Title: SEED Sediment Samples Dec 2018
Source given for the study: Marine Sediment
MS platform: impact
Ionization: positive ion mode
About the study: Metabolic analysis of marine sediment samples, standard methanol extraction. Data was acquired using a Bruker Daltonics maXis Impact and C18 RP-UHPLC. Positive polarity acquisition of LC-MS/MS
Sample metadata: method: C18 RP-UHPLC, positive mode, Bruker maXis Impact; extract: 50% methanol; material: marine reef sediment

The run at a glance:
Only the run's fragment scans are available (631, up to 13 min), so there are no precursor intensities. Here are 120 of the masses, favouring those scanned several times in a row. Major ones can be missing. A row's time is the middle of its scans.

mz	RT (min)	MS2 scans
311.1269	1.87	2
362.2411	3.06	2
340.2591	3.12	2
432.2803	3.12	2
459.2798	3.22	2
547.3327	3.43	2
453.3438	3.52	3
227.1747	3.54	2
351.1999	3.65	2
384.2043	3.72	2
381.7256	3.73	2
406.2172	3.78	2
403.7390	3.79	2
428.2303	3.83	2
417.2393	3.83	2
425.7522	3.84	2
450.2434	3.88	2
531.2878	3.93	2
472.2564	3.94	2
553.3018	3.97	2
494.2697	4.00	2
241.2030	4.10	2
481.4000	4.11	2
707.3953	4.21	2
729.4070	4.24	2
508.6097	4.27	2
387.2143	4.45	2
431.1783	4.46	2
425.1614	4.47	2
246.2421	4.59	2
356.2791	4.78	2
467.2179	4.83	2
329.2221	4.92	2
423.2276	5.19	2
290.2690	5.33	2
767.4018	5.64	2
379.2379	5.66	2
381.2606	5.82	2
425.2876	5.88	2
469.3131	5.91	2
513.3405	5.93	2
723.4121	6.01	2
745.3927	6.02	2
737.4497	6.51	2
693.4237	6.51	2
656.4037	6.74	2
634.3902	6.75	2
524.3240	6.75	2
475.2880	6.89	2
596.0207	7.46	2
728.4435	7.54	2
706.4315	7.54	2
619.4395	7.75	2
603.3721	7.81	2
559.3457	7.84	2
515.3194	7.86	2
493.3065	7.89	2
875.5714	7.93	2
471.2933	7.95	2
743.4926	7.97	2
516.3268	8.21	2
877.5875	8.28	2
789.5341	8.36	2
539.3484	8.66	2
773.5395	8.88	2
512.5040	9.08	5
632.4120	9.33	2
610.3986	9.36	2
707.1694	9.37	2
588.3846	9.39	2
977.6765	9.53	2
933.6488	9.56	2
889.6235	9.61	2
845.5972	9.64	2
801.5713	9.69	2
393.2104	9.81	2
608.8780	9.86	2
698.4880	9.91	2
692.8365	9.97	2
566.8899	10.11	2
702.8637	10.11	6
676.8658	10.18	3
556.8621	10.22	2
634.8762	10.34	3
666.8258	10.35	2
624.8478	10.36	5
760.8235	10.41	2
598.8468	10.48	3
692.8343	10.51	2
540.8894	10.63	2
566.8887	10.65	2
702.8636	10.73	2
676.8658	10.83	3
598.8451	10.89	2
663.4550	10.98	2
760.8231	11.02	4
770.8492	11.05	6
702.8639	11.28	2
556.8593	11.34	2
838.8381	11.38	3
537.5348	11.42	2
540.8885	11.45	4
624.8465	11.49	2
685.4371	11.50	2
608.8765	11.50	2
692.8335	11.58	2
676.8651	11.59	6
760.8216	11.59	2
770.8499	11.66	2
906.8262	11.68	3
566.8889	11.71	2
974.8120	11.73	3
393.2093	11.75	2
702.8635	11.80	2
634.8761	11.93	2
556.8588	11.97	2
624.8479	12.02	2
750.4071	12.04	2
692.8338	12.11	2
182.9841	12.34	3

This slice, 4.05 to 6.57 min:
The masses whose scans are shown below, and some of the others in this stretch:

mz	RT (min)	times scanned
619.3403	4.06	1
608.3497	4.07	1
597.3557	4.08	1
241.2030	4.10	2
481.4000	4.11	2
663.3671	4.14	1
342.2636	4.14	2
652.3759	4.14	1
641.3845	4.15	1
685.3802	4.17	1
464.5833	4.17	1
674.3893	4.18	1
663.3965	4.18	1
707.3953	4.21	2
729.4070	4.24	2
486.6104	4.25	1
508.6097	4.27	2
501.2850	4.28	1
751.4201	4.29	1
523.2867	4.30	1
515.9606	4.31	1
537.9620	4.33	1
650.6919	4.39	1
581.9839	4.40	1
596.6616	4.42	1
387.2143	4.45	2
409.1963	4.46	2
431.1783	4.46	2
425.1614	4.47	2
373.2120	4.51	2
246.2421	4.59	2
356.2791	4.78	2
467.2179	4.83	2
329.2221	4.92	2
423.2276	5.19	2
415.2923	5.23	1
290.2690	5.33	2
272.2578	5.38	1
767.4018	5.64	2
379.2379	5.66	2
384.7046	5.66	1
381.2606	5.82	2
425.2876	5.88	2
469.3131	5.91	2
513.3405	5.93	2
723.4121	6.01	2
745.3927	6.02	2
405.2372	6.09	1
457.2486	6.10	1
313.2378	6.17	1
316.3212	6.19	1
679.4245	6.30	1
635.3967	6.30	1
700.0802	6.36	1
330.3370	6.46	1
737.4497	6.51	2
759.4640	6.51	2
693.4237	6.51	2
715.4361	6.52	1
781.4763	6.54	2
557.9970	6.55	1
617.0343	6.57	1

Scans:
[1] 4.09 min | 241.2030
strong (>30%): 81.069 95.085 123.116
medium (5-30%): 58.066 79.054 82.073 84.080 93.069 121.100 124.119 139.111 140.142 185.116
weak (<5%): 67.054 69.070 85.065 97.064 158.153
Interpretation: Fragments with one fitting formula: 84.080 C5H10N+. Commonly read as 84.080 (lysine or pipecolate immonium), though other structures fit. No confident formula. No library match.

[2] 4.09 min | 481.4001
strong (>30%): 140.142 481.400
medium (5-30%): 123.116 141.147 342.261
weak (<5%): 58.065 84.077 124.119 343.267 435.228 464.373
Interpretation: Likely Bis(2,2,6,6-tetramethyl-4-piperidyl)sebacate, CC1(C)CC(OC(=O)CCCCCCCCC(=O)OC2CC(C)(C)NC(C)(C)C2)CC(C)(C)N1 (C28H52N2O4, [M+H]+). This scan alone may not settle the call.
Chance of each structure for C28H52N2O4 [M+H]+:
- Bis(2,2,6,6-tetramethyl-4-piperidyl)sebacate, CC1(C)CC(OC(=O)CCCCCCCCC(=O)OC2CC(C)(C)NC(C)(C)C2)CC(C)(C)N1 75%
- other 25%

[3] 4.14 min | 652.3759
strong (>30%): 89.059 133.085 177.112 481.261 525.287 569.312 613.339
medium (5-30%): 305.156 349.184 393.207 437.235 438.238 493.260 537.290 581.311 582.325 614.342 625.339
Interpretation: Fragments with one fitting formula: 89.059 C4H9O2+. Commonly read as 89.059 (polyethylene glycol unit), though other structures fit. No confident formula. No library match.

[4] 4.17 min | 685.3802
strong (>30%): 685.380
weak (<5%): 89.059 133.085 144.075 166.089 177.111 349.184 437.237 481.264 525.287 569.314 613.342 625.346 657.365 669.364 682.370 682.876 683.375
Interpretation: Fragments with one fitting formula: 133.085 C6H13O3+, 89.059 C4H9O2+. Commonly read as 133.085 (polyethylene glycol unit), 89.059 (polyethylene glycol unit), though other structures fit. No confident formula. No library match.

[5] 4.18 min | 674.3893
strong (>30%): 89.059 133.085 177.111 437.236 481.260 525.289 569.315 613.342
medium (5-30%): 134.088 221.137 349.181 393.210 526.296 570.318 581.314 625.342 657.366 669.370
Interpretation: Fragments with one fitting formula: 89.059 C4H9O2+. Commonly read as 89.059 (polyethylene glycol unit), though other structures fit. No confident formula. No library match.

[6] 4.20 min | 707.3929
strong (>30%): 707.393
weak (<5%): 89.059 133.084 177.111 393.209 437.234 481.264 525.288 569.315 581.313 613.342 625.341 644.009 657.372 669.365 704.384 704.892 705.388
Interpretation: Fragments with one fitting formula: 89.059 C4H9O2+. Commonly read as 89.059 (polyethylene glycol unit), though other structures fit. No confident formula. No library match.

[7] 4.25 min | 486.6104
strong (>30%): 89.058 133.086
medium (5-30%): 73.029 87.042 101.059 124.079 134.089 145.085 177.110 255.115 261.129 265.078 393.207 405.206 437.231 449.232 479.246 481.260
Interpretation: Fragments with one fitting formula: 133.086 C6H13O3+, 73.029 C3H5O2+. Commonly read as 133.086 (polyethylene glycol unit), though other structures fit. No confident formula. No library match.

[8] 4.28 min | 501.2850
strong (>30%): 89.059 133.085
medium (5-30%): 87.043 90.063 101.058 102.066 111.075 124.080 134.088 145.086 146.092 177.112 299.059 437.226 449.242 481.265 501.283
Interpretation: Fragments with one fitting formula: 145.086 C7H13O3+, 102.066 C3H8N3O+, 89.059 C4H9O2+. Commonly read as 89.059 (polyethylene glycol unit), though other structures fit. No confident formula. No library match.

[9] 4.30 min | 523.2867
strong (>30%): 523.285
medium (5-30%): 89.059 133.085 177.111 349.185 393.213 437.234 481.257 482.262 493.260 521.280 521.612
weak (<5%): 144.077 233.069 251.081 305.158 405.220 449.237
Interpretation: Fragments with one fitting formula: 144.077 C5H10N3O2+, 89.059 C4H9O2+. Commonly read as 89.059 (polyethylene glycol unit), though other structures fit. No confident formula. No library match.

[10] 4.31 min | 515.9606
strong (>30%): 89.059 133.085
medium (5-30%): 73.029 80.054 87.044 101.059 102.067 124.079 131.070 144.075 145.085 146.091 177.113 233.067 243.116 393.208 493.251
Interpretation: Fragments with one fitting formula: 133.085 C6H13O3+, 89.059 C4H9O2+, 87.044 C4H7O2+, 73.029 C3H5O2+. Commonly read as 133.085 (polyethylene glycol unit), 89.059 (polyethylene glycol unit), though other structures fit. No confident formula. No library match.

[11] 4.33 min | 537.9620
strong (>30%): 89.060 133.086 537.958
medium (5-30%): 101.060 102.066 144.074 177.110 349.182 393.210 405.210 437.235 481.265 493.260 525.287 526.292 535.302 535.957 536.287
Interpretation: Fragments with one fitting formula: 133.086 C6H13O3+, 102.066 C3H8N3O+, 101.060 C5H9O2+, 89.060 C4H9O2+. Commonly read as 133.086 (polyethylene glycol unit), 89.060 (polyethylene glycol unit), though other structures fit. No confident formula. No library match.

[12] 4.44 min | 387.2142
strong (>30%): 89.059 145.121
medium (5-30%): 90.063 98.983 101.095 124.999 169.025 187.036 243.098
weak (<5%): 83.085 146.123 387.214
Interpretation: Likely bis[2-(2-butoxyethoxy)ethyl] hydrogen phosphate, CCCCOCCOCCOP(=O)(O)OCCOCCOCCCC (C16H35O8P, [M+H]+).
Chance of each structure for C16H35O8P [M+H]+:
- bis[2-(2-butoxyethoxy)ethyl] hydrogen phosphate, CCCCOCCOCCOP(=O)(O)OCCOCCOCCCC 70%
- other 30%

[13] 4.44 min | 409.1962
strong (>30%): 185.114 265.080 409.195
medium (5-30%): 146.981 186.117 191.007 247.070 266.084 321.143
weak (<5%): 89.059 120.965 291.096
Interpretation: Appears at about the same time as scan 12, and together they fit one molecule, C16H35O8P, as [M+H]+ there and [M+Na]+ here. Tentatively bis[2-(2-butoxyethoxy)ethyl] hydrogen phosphate, CCCCOCCOCCOP(=O)(O)OCCOCCOCCCC (C16H35O8P, [M+Na]+). Class: Organic phosphoric acids and derivatives.
Chance of each structure for C16H35O8P [M+Na]+:
- bis[2-(2-butoxyethoxy)ethyl] hydrogen phosphate, CCCCOCCOCCOP(=O)(O)OCCOCCOCCCC 69%
- other 31%

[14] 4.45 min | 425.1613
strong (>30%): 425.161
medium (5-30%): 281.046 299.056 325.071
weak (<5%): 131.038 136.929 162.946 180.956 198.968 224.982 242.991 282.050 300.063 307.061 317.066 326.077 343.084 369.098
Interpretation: Reads as metal adduct ion.

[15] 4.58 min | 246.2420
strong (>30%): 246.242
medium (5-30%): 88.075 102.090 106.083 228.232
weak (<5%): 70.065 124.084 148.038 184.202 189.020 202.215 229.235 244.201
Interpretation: Neutral losses: H2O to 228.232. The ion is C14H32NO2+. This scan alone may not settle the call.

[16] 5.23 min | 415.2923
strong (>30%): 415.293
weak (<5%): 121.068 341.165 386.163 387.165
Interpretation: The ion is C23H40N2NaO3+. Another ion of the same compound would help confirm this.

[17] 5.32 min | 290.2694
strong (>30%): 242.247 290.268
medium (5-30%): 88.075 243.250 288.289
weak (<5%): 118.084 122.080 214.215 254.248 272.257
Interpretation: Assigned ions: 242.247 C15H32NO+, 88.075 C4H10NO+. Ion C16H36NO3+, likely [M+H]+ of C16H35NO3; structure open.
Chance of each structure for C16H35NO3 [M+H]+:
- N,N-bis(2-hydroxyethyl)dodecan-1-amine oxide, CCCCCCCCCCCC[N+]([O-])(CCO)CCO 46%
- other 54%

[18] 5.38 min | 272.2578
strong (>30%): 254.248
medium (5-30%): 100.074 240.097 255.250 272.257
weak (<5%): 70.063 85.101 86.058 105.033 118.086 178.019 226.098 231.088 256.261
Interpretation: Appears at about the same time as scan 17, and together they fit one molecule, C16H35NO3, as [M+H]+ there and [M+H-H2O]+ here. That would make the ion C16H34NO2+.

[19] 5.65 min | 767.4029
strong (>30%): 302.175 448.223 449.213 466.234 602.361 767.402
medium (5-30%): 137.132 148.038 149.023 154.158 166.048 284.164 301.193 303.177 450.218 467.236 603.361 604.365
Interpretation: Assigned product ions: 466.234 C26H32N3O5+, 448.223 C26H30N3O4+, 302.175 C18H24NO3+, 137.132 C10H17+. Ion C44H55N4O8+, likely [M+H]+ of C44H54N4O8; structure open.

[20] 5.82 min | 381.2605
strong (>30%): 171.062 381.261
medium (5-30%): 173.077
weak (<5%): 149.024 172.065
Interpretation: Ion formula probably C20H38NaO5+.

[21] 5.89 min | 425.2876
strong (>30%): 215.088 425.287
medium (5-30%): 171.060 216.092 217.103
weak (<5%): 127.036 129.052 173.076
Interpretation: Ion C22H42NaO6+, likely [M+Na]+ of C22H42O6; structure open.

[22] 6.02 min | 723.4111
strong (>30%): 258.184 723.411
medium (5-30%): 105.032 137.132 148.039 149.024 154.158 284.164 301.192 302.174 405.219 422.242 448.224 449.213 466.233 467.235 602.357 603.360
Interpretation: Assigned ions: 602.357 C36H48N3O5+, 466.233 C26H32N3O5+, 422.242 C25H32N3O3+, 302.174 C18H24NO3+, 154.158 C10H20N+, 137.132 C10H17+. Ion C43H55N4O6+, likely [M+H]+ of C43H54N4O6; structure open.

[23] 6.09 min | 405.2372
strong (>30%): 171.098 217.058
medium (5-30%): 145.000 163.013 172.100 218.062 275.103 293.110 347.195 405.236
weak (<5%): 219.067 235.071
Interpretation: Ion C18H39NaO6P+, likely [M+Na]+ of C18H39O6P; structure open.

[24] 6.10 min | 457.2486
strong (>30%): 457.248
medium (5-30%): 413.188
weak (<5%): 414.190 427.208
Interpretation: The ion is C29H33N2O3+. This scan alone may not settle the call.

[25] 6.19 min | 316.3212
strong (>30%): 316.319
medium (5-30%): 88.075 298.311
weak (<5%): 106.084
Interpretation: Neutral losses: H2O to 298.311. The ion is C19H42NO2+.

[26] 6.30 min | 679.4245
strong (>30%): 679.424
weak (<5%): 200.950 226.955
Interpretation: Ion formula probably C42H55N4O4+. This scan alone may not settle the call.

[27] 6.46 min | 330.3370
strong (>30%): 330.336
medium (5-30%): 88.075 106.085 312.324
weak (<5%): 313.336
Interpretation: The ion is C20H44NO2+.

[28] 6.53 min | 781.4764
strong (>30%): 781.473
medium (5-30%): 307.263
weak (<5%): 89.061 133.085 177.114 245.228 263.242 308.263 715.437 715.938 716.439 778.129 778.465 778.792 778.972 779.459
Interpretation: Ion formula probably C42H69O13+. This scan alone may not settle the call.
Chance of each structure for C42H68O13 [M+H]+:
- Saikosaponin A, CC1OC(OC2CCC3(C)C(CCC4(C)C3C=CC35OCC6(CCC(C)(C)CC63)C(O)CC45C)C2(C)CO)C(O)C(OC2OC(CO)C(O)C(O)C2O)C1O 29%
- other 71%

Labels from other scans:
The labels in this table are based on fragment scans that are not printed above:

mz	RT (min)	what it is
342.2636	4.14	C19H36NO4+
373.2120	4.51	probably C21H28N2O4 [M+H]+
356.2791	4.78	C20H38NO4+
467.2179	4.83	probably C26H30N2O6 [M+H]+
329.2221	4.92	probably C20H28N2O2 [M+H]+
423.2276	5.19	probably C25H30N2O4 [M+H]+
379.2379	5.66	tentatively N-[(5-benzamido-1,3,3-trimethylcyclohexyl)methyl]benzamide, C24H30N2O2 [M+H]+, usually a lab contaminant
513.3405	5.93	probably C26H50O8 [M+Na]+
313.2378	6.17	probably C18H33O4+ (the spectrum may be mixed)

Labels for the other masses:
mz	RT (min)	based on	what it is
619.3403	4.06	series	probably a PEG-type polymer or detergent, in a series 44.026 Da apart in neutral mass
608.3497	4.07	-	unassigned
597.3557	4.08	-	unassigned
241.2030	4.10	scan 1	unassigned
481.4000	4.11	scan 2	likely Bis(2,2,6,6-tetramethyl-4-piperidyl)sebacate, C28H52N2O4 [M+H]+, usually a lab contaminant
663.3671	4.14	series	probably a PEG-type polymer or detergent, in a series 44.026 Da apart in neutral mass
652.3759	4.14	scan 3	unassigned
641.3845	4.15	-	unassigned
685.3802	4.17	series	probably a PEG-type polymer or detergent, in a series 44.026 Da apart in neutral mass
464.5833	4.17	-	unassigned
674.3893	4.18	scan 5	unassigned
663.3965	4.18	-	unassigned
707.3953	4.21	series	probably a PEG-type polymer or detergent, in a series 44.026 Da apart in neutral mass
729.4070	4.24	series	probably a PEG-type polymer or detergent, in a series 44.026 Da apart in neutral mass
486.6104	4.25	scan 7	unassigned
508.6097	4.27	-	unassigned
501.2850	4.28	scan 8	unassigned
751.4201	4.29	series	probably a PEG-type polymer or detergent, in a series 44.026 Da apart in neutral mass
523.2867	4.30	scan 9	unassigned
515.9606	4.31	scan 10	unassigned
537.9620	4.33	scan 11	unassigned
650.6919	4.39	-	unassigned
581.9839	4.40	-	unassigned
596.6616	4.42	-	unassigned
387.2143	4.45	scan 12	likely bis[2-(2-butoxyethoxy)ethyl] hydrogen phosphate, C16H35O8P [M+H]+, usually a lab contaminant
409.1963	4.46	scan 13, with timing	probably [M+Na]+ of the molecule that gives 387.2143 (C16H35O8P), usually a lab contaminant
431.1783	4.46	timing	probably [M+2Na-H]+ of the molecule that gives 387.2143 (C16H35O8P), usually a lab contaminant
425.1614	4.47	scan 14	probably a metal adduct ion
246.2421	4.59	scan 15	probably C14H32NO2+
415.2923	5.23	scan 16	probably C23H40N2NaO3+
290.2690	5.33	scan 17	probably C16H35NO3 [M+H]+
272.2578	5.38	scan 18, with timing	probably [M+H-H2O]+ of the molecule that gives 290.2690 (C16H35NO3)
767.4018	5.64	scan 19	probably C44H54N4O8 [M+H]+
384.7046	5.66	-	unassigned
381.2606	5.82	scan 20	tentatively C20H38NaO5+
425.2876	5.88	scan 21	probably C22H42O6 [M+Na]+
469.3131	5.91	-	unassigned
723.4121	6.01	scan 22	probably C43H54N4O6 [M+H]+
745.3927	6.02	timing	probably [M+Na]+ of the molecule that gives 723.4121 (C43H54N4O6)
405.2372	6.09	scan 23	probably C18H39O6P [M+Na]+
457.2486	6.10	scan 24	probably C29H33N2O3+
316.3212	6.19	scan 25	C19H42NO2+
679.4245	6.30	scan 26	tentatively C42H55N4O4+
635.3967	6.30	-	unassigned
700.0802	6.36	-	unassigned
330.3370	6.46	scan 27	probably C20H44NO2+
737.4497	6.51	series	probably a PEG-type polymer or detergent, in a series 44.026 Da apart in neutral mass
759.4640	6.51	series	probably a PEG-type polymer or detergent, in a series 44.026 Da apart in neutral mass
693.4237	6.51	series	probably a PEG-type polymer or detergent, in a series 44.026 Da apart in neutral mass
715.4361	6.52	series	probably a PEG-type polymer or detergent, in a series 44.026 Da apart in neutral mass
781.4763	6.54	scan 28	tentatively C42H69O13+, in a PEG-type series, so probably a contaminant
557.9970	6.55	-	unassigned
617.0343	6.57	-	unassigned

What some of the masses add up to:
- At 4.45 min, 3 masses probably come from one molecule, likely bis[2-(2-butoxyethoxy)ethyl] hydrogen phosphate (C16H35O8P), usually a lab contaminant: 387.2143 [M+H]+, 409.1963 [M+Na]+ and 431.1783 [M+2Na-H]+.
- At 5.33 min, 2 masses probably come from one molecule, C16H35NO3: 290.2690 [M+H]+ and 272.2578 [M+H-H2O]+.
- At 6.01 min, 2 masses probably come from one molecule, C43H54N4O6: 723.4121 [M+H]+ and 745.3927 [M+Na]+.